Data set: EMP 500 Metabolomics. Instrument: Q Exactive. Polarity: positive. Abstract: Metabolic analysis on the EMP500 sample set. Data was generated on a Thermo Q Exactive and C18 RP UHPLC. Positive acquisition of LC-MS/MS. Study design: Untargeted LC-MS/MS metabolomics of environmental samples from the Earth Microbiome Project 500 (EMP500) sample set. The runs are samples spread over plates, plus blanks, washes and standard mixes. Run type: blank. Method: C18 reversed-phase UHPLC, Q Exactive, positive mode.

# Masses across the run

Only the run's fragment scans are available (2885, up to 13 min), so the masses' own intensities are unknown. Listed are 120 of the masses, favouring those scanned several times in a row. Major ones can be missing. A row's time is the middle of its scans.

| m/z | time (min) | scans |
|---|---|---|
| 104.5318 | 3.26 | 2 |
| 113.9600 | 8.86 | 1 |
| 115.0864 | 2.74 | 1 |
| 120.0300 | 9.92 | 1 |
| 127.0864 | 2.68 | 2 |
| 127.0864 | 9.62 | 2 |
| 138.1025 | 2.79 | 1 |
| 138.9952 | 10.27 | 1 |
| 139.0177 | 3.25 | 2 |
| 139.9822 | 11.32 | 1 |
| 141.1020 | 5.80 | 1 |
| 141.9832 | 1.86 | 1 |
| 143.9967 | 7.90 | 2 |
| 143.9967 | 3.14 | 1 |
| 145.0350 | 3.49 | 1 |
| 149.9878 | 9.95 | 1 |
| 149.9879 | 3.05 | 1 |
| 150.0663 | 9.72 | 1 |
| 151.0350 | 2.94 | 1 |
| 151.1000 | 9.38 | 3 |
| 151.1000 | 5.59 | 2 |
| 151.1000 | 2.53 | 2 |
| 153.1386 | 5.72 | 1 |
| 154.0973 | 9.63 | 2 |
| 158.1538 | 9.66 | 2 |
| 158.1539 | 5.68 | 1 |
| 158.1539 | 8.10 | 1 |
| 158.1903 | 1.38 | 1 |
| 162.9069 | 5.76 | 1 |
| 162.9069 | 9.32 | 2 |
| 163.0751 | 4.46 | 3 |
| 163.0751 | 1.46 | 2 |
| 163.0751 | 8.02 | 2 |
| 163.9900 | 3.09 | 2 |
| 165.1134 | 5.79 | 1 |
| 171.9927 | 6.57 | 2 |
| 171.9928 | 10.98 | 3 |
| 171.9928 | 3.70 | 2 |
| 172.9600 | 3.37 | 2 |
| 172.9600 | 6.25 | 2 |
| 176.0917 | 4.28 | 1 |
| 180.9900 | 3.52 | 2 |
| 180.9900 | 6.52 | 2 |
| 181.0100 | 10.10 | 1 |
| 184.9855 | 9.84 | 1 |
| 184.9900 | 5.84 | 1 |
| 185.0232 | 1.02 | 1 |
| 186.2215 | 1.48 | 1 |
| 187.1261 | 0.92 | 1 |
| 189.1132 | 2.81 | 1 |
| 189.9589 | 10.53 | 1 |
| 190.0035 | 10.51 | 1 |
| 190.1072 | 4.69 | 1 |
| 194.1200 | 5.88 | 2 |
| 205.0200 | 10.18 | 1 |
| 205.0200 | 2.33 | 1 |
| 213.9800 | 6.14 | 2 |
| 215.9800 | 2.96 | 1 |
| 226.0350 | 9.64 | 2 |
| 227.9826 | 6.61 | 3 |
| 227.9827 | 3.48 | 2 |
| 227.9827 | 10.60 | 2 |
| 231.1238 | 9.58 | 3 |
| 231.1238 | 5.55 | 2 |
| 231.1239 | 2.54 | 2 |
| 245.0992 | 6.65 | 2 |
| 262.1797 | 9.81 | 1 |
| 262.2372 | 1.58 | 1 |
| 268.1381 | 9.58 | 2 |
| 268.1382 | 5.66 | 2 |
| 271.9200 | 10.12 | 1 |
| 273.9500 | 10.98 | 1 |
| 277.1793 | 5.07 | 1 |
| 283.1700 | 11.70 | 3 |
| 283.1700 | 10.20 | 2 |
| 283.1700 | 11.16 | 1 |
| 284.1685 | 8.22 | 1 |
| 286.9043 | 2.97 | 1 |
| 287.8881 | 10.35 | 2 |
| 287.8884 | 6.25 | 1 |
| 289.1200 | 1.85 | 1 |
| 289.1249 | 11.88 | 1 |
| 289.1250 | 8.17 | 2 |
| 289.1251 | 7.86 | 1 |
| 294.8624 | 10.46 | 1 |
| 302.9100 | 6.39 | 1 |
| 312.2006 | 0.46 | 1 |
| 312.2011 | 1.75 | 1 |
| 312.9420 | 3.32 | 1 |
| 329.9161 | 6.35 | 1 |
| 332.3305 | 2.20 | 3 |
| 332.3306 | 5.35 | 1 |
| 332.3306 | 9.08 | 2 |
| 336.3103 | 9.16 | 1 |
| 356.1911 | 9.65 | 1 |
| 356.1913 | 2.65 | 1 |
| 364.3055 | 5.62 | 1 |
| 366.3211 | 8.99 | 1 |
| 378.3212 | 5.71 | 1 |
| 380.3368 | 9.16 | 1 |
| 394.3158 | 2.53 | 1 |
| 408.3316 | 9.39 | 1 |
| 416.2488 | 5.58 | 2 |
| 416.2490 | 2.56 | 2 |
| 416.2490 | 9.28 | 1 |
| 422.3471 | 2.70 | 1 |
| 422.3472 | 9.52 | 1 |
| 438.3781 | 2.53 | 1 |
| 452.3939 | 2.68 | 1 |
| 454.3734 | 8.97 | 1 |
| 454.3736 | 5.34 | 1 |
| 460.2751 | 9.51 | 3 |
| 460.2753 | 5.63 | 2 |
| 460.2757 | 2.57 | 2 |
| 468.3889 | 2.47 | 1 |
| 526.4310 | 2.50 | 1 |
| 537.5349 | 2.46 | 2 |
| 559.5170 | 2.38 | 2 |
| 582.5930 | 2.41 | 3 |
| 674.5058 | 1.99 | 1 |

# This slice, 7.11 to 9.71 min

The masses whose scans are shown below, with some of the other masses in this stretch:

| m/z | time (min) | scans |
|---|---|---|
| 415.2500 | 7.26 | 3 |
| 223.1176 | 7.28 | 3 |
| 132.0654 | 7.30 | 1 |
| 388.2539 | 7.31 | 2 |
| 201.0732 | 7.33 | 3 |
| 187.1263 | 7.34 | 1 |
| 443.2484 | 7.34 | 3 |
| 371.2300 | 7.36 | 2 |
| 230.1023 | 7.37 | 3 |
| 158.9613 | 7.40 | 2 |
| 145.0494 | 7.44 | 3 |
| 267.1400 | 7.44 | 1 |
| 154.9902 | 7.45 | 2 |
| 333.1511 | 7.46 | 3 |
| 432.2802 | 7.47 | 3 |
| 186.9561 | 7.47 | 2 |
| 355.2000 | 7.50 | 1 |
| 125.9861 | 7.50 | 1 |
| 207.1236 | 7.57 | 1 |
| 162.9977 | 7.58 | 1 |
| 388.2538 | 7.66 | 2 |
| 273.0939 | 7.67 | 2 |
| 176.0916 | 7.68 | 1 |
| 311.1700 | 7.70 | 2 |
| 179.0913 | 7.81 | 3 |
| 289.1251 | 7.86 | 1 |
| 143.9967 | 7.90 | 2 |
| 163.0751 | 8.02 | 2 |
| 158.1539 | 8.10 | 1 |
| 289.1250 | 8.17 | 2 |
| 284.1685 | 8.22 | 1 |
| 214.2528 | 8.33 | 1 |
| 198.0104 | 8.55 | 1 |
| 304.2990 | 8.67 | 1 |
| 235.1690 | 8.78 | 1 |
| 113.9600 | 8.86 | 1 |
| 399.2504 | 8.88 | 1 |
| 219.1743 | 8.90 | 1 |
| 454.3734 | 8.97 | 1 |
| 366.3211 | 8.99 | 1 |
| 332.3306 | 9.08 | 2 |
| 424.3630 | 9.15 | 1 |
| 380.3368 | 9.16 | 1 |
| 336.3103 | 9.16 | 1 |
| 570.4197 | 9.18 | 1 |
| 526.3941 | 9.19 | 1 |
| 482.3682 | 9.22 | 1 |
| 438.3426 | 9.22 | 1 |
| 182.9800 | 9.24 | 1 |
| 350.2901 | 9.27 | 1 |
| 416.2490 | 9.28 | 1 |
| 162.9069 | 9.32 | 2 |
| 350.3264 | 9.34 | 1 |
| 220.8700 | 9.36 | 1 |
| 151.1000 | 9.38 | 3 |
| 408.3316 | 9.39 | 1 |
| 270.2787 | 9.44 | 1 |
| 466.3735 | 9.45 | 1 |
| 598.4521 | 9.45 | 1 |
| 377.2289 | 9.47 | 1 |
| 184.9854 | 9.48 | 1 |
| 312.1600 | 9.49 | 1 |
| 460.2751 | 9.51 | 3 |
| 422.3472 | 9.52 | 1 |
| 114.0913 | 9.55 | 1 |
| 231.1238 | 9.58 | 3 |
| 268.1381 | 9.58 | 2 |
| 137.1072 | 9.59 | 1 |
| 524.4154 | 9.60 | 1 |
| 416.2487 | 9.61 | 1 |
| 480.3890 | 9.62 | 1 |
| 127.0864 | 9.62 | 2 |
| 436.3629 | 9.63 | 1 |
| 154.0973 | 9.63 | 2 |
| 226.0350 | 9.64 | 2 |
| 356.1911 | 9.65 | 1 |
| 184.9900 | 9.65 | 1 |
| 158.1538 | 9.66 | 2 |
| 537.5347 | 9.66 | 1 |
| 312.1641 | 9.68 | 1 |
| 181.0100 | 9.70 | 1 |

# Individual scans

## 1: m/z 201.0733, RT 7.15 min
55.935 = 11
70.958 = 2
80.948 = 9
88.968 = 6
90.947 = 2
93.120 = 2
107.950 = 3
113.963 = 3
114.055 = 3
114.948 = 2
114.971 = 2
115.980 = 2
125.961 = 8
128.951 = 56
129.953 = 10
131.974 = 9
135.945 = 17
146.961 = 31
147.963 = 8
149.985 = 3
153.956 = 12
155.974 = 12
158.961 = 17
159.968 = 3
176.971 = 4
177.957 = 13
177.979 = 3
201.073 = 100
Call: Reads as inorganic or metal-containing ion.

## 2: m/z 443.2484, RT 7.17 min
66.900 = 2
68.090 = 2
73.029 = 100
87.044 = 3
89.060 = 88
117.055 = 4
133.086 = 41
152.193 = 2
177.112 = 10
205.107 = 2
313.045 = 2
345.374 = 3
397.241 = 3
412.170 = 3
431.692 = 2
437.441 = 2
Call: C19H39O11+; most likely C19H38O11 as [M+H]+. No structure assigned.
Ranked candidates for C19H38O11 [M+H]+:
- O=COCCOCCOCCOCCOCCOCCOCCOCCOCCO (in silico): 0.17
- O=C(O)CCOCCOCCOCCOCCOCCOCCOCCOCCO: 0.05
- other: 0.78

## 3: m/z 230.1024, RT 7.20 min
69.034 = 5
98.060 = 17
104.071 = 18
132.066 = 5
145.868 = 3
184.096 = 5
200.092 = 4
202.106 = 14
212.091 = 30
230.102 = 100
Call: Best ion formula, uncertain: C10H16NO5+.

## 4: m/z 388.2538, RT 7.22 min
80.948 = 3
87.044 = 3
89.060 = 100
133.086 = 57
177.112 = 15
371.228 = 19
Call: Likely Octaethylene glycol, OCCOCCOCCOCCOCCOCCOCCOCCO (C16H34O9, [M+NH4]+).
Ranked candidates for C16H34O9 [M+NH4]+:
- Octaethylene glycol, OCCOCCOCCOCCOCCOCCOCCOCCO: 0.90
- other: 0.10

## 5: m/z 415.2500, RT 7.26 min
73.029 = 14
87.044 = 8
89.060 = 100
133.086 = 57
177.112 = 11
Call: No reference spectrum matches. Candidate ion formulas, none certain: C22H39O5S+, score 0.88. Top candidate: [M+H]+ of C22H38O5S. By mass alone: 89.060 C4H9O2+, 87.044 C4H7O2+, 73.029 C3H5O2+. Commonly read as 89.060 (polyethylene glycol unit), though other structures fit.

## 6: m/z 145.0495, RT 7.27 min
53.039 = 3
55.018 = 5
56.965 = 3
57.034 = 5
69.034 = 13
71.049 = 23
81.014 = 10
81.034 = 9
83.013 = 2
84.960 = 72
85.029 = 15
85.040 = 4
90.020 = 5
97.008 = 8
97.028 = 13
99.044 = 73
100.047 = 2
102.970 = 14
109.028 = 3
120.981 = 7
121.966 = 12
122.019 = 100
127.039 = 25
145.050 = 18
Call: Best ion formula, uncertain: C6H9O4+. Much of the strong signal is not assigned to this ion.

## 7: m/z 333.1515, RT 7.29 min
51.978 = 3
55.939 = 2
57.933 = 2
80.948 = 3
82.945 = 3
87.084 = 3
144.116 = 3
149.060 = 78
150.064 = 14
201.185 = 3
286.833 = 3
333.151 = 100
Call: Tentatively O=COCCOCCOCCOCCOCCOCCO (C13H26O8, [M+Na]+). This ion alone may not settle the call.

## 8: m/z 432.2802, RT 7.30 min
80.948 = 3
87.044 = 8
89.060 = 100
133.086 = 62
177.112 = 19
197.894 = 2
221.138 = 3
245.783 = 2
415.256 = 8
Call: Likely Nonaethylene glycol, OCCOCCOCCOCCOCCOCCOCCOCCOCCO (C18H38O10, [M+NH4]+). Likely class: Organooxygen compounds.
Ranked candidates for C18H38O10 [M+NH4]+:
- Nonaethylene glycol, OCCOCCOCCOCCOCCOCCOCCOCCOCCO: 0.88
- other: 0.12

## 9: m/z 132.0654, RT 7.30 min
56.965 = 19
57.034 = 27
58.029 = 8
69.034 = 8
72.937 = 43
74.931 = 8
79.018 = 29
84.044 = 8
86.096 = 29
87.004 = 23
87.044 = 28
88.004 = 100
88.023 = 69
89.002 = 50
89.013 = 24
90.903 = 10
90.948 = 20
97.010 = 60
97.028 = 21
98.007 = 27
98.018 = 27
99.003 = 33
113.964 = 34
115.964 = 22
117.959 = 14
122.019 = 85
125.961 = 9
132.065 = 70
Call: Best ion formula, uncertain: C5H10NO3+. The call may need more than this one scan. Much of the strong signal is not assigned to this ion.

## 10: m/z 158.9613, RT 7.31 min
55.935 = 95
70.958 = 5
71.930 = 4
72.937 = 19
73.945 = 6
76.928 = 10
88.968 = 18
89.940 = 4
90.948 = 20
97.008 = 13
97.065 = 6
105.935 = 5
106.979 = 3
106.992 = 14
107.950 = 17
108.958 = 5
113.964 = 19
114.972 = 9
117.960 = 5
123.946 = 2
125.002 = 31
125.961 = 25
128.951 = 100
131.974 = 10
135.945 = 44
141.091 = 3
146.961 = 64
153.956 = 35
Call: Reads as salt cluster ion.

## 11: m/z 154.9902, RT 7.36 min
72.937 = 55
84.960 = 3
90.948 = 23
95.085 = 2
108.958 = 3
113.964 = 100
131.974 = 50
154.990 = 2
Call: Reads as inorganic or metal-containing ion.

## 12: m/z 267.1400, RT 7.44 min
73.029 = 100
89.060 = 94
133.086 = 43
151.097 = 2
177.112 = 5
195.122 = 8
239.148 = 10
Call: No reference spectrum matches. No formula scored well. By mass alone: 89.060 C4H9O2+, 73.029 C3H5O2+. Commonly read as 89.060 (polyethylene glycol unit), though other structures fit.

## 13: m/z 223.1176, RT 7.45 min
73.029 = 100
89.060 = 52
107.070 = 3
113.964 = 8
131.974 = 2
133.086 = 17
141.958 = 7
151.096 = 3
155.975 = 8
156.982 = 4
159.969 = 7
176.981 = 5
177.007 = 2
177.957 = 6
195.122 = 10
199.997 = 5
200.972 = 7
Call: [M+H]+ of C9H18O6; a weak lead is 2-[2-[2-(2-hydroxyethoxy)ethoxy]ethoxy]ethyl formate, O=COCCOCCOCCOCCO or something close to it. Likely class: Carboxylic acids and derivatives.
Ranked candidates for C9H18O6 [M+H]+:
- 2-[2-[2-(2-hydroxyethoxy)ethoxy]ethoxy]ethyl formate, O=COCCOCCOCCOCCO: 0.43
- other: 0.57

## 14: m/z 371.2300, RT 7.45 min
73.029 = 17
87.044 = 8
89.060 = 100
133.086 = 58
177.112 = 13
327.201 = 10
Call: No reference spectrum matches. No formula scored well. By mass alone: 89.060 C4H9O2+, 87.044 C4H7O2+, 73.029 C3H5O2+. Commonly read as 89.060 (polyethylene glycol unit), though other structures fit.

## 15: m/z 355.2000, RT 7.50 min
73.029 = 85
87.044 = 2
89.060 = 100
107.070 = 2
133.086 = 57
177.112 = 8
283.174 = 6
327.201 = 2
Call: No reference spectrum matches. Candidate ion formulas, none certain: C17H33NaO4P+, score 0.25. By mass alone: 89.060 C4H9O2+, 73.029 C3H5O2+. Commonly read as 89.060 (polyethylene glycol unit), though other structures fit.

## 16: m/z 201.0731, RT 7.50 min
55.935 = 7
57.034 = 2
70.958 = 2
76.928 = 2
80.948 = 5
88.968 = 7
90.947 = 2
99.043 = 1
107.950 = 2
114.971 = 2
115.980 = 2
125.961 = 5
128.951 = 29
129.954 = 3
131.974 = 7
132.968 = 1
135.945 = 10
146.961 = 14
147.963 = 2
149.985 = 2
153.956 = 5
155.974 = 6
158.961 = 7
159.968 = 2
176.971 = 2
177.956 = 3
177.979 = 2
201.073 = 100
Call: Reads as inorganic or metal-containing ion.

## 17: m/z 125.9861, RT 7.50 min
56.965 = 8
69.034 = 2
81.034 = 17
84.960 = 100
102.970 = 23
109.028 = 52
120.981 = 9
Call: Reads as calcium adduct ion (CaC3H4NO2+).

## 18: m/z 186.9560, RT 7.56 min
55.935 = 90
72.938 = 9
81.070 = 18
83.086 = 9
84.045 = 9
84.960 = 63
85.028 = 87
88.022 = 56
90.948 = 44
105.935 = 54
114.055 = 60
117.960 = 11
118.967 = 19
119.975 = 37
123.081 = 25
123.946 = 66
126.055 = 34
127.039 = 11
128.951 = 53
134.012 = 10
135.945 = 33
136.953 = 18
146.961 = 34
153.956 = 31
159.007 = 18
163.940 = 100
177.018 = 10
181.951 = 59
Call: Reads as inorganic or metal-containing ion.

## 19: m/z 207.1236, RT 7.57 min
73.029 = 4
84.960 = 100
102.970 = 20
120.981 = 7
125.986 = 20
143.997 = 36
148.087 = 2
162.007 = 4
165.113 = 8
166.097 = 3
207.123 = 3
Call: Best ion formula, uncertain: C10H15N4O+. The call may need more than this one scan. Much of the strong signal is not assigned to this ion.

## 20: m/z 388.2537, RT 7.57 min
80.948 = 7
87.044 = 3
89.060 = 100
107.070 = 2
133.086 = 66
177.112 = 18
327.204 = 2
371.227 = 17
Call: Likely Octaethylene glycol, OCCOCCOCCOCCOCCOCCOCCOCCO (C16H34O9, [M+NH4]+).
Ranked candidates for C16H34O9 [M+NH4]+:
- Octaethylene glycol, OCCOCCOCCOCCOCCOCCOCCOCCO: 0.90
- other: 0.10

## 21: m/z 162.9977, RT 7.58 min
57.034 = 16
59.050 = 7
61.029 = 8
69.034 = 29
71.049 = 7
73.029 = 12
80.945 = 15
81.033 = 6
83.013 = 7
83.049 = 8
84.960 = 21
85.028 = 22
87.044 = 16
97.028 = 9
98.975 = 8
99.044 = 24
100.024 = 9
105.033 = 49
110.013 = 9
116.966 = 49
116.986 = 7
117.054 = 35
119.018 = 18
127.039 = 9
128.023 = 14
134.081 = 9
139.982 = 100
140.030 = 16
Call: Reads as inorganic or metal-containing ion. A better scan would help confirm this.

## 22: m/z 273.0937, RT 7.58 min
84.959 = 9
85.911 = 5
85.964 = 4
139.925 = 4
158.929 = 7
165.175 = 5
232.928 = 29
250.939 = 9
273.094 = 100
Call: Reads as inorganic or metal-containing ion. A better scan would help confirm this.

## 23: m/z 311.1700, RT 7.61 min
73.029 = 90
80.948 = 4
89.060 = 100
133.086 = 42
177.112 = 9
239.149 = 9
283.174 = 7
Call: Likely O=COCCOCCOCCOCCOCCOCCO (C13H26O8, [M+H]+).
Ranked candidates for C13H26O8 [M+H]+:
- O=COCCOCCOCCOCCOCCOCCO: 0.71
- O=C(O)CCOCCOCCOCCOCCOCCO: 0.03
- other: 0.26

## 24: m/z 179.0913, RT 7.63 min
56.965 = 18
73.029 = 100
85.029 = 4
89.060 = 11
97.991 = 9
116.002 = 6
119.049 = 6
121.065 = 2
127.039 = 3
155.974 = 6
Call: Best ion formula, uncertain: C7H15O5+.
Ranked candidates for C7H14O5 [M+H]+:
- 2-[2-(2-hydroxyethoxy)ethoxy]ethyl formate, O=COCCOCCOCCO: 0.23
- other: 0.77

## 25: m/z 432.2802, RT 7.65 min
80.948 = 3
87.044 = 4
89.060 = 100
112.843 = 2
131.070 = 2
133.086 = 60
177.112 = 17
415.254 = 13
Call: Likely Nonaethylene glycol, OCCOCCOCCOCCOCCOCCOCCOCCOCCO (C18H38O10, [M+NH4]+). Likely class: Organooxygen compounds.
Ranked candidates for C18H38O10 [M+NH4]+:
- Nonaethylene glycol, OCCOCCOCCOCCOCCOCCOCCOCCOCCO: 0.88
- other: 0.12

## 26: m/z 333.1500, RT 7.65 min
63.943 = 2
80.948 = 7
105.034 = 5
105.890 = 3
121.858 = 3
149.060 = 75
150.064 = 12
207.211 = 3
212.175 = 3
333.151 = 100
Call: Tentatively O=COCCOCCOCCOCCOCCOCCO (C13H26O8, [M+Na]+). This ion alone may not settle the call.

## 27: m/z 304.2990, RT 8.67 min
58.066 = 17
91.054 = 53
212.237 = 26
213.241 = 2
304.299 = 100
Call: The ion is C21H38N+.

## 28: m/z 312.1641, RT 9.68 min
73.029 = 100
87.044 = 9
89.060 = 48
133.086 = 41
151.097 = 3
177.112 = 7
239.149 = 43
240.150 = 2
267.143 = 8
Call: C12H26NO8+; most likely C12H22O8 as [M+NH4]+. No structure assigned.
Ranked candidates for C12H22O8 [M+NH4]+:
- O=COCCOCCOCCOCCOCCOC=O (in silico): 0.18
- other: 0.82

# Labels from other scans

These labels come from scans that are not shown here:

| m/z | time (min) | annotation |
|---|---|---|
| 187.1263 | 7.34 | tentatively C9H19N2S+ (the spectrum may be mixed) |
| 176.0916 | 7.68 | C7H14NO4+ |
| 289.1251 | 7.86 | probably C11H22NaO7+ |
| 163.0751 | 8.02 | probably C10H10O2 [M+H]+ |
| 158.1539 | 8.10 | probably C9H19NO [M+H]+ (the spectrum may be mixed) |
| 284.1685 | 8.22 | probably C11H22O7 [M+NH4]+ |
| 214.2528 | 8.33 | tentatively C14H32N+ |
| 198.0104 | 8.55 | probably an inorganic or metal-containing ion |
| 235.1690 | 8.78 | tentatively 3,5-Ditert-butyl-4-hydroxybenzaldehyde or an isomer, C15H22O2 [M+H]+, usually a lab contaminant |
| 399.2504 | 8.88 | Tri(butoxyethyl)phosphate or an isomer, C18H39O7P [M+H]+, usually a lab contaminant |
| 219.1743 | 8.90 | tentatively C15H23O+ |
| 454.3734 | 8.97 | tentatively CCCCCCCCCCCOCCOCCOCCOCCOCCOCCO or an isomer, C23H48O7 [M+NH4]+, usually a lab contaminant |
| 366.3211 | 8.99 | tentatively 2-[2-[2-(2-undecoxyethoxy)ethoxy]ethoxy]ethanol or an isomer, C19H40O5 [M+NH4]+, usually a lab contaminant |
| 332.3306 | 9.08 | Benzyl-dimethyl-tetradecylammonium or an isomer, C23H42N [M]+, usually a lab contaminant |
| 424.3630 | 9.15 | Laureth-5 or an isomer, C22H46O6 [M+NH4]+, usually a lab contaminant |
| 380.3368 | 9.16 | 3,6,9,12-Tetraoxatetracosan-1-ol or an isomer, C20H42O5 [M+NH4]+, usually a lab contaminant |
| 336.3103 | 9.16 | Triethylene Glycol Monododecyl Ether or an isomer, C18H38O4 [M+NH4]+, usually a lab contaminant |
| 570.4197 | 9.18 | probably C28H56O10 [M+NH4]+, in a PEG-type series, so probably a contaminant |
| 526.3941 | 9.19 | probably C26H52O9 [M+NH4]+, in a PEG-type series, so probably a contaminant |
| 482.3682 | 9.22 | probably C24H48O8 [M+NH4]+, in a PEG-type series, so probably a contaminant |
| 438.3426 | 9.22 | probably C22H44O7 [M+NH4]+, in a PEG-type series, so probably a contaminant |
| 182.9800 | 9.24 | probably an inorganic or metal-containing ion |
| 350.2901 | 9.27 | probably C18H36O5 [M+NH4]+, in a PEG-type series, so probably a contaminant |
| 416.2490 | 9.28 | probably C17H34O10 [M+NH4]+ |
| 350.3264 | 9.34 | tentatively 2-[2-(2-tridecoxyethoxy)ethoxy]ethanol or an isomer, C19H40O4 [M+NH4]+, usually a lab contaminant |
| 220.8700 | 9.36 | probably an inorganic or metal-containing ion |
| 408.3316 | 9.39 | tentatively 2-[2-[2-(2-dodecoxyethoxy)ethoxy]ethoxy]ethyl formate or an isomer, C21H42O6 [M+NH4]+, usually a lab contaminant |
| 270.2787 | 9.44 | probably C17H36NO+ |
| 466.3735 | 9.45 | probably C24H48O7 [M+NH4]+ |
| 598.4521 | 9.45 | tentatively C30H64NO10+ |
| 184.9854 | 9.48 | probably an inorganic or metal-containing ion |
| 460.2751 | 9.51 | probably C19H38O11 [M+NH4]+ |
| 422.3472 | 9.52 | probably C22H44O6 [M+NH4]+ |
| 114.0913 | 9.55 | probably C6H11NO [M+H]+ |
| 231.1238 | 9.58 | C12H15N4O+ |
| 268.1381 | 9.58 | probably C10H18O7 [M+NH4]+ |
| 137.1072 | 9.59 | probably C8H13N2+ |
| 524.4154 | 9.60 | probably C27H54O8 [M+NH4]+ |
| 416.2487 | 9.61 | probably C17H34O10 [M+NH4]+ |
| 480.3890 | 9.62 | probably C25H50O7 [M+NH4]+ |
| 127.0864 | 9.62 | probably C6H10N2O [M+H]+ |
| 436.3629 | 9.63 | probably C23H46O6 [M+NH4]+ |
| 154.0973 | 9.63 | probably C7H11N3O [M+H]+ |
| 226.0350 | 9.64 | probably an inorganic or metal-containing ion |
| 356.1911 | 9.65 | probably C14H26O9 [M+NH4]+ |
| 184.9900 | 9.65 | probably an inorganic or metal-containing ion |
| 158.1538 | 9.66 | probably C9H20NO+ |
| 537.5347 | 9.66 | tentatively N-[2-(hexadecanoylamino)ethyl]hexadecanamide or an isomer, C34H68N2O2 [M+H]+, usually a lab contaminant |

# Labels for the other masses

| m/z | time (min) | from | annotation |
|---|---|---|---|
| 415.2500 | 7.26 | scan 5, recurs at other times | unknown (perhaps background, or a peak's tail) |
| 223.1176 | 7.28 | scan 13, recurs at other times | tentatively 2-[2-[2-(2-hydroxyethoxy)ethoxy]ethoxy]ethyl formate or an isomer, C9H18O6 [M+H]+, usually a lab contaminant (perhaps background, or a peak's tail) |
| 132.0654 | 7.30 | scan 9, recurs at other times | tentatively C5H10NO3+ (the spectrum may be mixed) (perhaps background, or a peak's tail) |
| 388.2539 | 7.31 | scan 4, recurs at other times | likely Octaethylene glycol, C16H34O9 [M+NH4]+, usually a lab contaminant (perhaps background, or a peak's tail) |
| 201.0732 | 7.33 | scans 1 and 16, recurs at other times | probably an inorganic or metal-containing ion (perhaps background, or a peak's tail) |
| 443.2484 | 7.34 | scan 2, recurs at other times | probably C19H38O11 [M+H]+ (perhaps background, or a peak's tail) |
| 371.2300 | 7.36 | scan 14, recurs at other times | unknown (perhaps background, or a peak's tail) |
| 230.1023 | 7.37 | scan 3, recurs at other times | tentatively C10H16NO5+ (perhaps background, or a peak's tail) |
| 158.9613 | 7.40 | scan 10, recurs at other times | probably a salt cluster ion (perhaps background, or a peak's tail) |
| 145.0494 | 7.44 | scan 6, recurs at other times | tentatively C6H9O4+ (the spectrum may be mixed) (perhaps background, or a peak's tail) |
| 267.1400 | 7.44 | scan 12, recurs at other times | unknown (perhaps background, or a peak's tail) |
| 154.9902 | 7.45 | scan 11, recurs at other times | probably an inorganic or metal-containing ion (perhaps background, or a peak's tail) |
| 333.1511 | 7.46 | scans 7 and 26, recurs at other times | tentatively O=COCCOCCOCCOCCOCCOCCO, C13H26O8 [M+Na]+, usually a lab contaminant (perhaps background, or a peak's tail) |
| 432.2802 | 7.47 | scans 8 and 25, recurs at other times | likely Nonaethylene glycol, C18H38O10 [M+NH4]+, usually a lab contaminant (perhaps background, or a peak's tail) |
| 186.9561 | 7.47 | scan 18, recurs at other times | probably an inorganic or metal-containing ion (perhaps background, or a peak's tail) |
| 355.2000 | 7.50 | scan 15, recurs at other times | unknown (perhaps background, or a peak's tail) |
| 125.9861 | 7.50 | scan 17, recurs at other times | probably a calcium adduct ion (perhaps background, or a peak's tail) |
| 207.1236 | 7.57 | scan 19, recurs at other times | tentatively C10H15N4O+ (the spectrum may be mixed) (perhaps background, or a peak's tail) |
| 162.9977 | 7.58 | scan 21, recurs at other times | probably an inorganic or metal-containing ion (perhaps background, or a peak's tail) |
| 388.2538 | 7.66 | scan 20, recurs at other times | likely Octaethylene glycol, C16H34O9 [M+NH4]+, usually a lab contaminant (perhaps background, or a peak's tail) |
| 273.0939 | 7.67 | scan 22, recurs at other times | probably an inorganic or metal-containing ion (perhaps background, or a peak's tail) |
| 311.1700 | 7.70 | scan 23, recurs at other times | likely O=COCCOCCOCCOCCOCCOCCO, C13H26O8 [M+H]+, usually a lab contaminant (perhaps background, or a peak's tail) |
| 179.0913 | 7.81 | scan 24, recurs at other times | tentatively C7H15O5+ (perhaps background, or a peak's tail) |
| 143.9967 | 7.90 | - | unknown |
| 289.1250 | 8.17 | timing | probably [M+Na]+ of the molecule that gives 284.1685 (C11H22O7) |
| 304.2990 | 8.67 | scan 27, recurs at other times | C21H38N+ (perhaps background, or a peak's tail) |
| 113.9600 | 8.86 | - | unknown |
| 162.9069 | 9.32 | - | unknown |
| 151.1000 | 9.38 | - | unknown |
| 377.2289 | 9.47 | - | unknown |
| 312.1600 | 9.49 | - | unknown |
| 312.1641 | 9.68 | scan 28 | probably C12H22O8 [M+NH4]+ |
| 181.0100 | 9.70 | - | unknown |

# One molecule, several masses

- At 8.22 min, 2 masses probably come from one molecule, C11H22O7: 284.1685 [M+NH4]+ and 289.1250 [M+Na]+.